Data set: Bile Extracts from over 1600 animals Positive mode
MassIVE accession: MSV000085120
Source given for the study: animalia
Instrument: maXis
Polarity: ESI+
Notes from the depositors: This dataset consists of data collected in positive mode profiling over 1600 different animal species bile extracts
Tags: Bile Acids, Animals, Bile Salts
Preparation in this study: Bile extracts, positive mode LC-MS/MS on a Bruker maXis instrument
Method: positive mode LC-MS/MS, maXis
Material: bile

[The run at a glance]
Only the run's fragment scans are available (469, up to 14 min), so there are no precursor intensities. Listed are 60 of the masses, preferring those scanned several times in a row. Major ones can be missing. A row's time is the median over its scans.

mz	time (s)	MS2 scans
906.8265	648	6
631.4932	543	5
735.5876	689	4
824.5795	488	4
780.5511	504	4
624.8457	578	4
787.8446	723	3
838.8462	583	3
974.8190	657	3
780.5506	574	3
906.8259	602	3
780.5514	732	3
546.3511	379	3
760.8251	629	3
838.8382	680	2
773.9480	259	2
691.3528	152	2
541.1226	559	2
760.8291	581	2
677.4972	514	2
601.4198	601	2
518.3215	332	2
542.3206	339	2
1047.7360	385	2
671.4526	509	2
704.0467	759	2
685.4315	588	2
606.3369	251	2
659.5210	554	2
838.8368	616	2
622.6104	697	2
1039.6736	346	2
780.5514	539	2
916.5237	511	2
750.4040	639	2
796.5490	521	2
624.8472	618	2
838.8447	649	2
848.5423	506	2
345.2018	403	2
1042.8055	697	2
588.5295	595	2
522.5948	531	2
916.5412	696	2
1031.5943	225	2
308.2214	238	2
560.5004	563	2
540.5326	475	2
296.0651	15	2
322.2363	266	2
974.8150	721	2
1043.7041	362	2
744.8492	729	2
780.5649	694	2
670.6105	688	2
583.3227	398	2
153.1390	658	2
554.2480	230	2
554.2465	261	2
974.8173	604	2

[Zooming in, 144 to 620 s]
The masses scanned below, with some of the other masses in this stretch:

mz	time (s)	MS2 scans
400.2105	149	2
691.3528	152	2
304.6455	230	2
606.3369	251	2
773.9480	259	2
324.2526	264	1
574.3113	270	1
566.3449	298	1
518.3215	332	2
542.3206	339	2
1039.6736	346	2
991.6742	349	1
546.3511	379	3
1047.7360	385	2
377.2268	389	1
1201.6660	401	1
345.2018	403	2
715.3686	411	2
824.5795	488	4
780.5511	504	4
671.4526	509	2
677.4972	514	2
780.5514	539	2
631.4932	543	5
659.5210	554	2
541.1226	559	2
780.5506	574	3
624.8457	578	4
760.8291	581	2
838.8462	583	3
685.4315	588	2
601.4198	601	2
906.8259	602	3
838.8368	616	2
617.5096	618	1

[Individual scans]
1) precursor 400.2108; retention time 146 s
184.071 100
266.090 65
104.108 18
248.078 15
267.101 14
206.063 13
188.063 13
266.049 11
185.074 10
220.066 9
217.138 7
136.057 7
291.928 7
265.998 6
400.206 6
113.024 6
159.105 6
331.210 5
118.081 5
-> Ion formula probably C16H35NO8P+. This scan alone may not settle the call.

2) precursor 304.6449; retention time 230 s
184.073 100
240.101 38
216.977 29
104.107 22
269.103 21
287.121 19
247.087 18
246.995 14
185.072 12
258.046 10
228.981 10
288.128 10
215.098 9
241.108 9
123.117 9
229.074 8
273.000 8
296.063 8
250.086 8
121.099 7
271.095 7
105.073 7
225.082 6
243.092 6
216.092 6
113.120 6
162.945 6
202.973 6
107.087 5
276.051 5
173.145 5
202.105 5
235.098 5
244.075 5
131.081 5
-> Fragments with one fitting formula: 104.107 C5H14NO+. Commonly read as 104.107 (choline), though other structures fit.

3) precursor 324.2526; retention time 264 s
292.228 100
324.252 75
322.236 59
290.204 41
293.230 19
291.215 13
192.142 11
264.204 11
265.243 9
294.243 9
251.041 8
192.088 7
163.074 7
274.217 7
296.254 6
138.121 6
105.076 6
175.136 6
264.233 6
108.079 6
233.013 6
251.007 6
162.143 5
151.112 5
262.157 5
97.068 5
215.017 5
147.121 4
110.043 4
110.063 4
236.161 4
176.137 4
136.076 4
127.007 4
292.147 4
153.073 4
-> Fragments: 294.243 C18H32NO2+, 292.228 C18H30NO2+. Ion formula C19H34NO3+; adduct and structure open.

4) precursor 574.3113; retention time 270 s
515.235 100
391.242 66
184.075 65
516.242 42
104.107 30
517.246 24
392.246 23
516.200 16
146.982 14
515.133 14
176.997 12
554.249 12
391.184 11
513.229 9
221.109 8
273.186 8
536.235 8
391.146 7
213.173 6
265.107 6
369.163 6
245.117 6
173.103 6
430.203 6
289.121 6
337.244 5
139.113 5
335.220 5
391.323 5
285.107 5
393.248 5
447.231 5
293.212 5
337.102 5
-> Tentatively the lipid PC 18:1;O (C26H50NO9P, [M+Na]+).

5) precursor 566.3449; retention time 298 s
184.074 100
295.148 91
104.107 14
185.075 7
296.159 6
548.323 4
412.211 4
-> Assigned product ions: 412.211 C17H35NO8P+, 295.148 C23H19+, 104.107 C5H14NO+. Ion formula probably C27H53NO9P+.

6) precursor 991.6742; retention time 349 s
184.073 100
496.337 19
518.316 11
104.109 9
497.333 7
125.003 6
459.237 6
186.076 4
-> Ion formula C48H101N2O14P2+; adduct and structure open. This scan alone may not settle the call.

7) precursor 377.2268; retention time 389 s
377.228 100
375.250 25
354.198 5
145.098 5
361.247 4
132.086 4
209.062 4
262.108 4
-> Ion formula probably C20H34NaO5+. This ion alone may not settle the call.

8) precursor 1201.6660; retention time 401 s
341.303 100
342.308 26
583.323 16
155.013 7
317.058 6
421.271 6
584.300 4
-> Ion formula probably C54H107O24P2+.

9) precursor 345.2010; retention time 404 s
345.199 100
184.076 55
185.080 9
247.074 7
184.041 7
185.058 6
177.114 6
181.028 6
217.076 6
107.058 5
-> Ranked ion formulas (unconfirmed): C16H29N2O6+, score 0.30.

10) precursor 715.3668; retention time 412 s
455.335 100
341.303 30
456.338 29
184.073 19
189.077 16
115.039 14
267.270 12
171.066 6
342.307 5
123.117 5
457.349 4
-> Peaks explained: 455.335 C26H47O6+, 341.303 C21H41O3+, 189.077 C8H13O5+. Tentatively the lipid PI 23:1;O2 (C32H59O15P, [M+H]+).

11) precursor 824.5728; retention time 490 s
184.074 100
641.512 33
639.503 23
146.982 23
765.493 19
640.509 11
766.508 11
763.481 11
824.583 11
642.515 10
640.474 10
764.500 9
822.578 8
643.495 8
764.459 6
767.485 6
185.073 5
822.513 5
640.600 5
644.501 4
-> Probably PC 38:5;O, C46H82NO9P, as [M+H]+. This scan alone may not settle the call.

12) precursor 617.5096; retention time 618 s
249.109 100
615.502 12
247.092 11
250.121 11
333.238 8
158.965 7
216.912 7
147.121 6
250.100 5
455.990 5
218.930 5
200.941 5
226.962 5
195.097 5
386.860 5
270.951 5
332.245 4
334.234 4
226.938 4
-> Ranked ion formulas (unconfirmed): C34H69N2O7+, score 0.11.

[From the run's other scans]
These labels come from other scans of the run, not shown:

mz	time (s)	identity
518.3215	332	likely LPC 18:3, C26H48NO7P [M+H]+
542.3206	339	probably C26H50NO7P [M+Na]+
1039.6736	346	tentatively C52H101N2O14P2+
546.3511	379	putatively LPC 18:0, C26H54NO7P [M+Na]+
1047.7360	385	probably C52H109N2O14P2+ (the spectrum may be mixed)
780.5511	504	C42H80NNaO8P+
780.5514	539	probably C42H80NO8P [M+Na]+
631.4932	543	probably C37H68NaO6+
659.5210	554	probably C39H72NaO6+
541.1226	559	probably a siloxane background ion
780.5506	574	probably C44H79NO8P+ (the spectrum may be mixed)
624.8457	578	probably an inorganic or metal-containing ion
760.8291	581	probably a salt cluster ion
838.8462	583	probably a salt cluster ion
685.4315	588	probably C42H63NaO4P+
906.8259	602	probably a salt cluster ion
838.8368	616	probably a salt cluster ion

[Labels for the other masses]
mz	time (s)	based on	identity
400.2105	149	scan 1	tentatively C16H35NO8P+
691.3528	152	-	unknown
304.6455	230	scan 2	unknown
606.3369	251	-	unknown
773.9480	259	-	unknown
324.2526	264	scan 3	probably C19H34NO3+
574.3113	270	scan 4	tentatively PC 18:1;O, C26H50NO9P [M+Na]+
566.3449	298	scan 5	tentatively C27H53NO9P+
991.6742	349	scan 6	probably C48H101N2O14P2+
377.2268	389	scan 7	tentatively C20H34NaO5+
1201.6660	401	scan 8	tentatively C54H107O24P2+
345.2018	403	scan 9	unknown
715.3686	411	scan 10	tentatively PI 23:1;O2, C32H59O15P [M+H]+
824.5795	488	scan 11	likely PC 38:5;O, C46H82NO9P [M+H]+
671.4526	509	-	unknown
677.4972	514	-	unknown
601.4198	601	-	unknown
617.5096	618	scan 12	unknown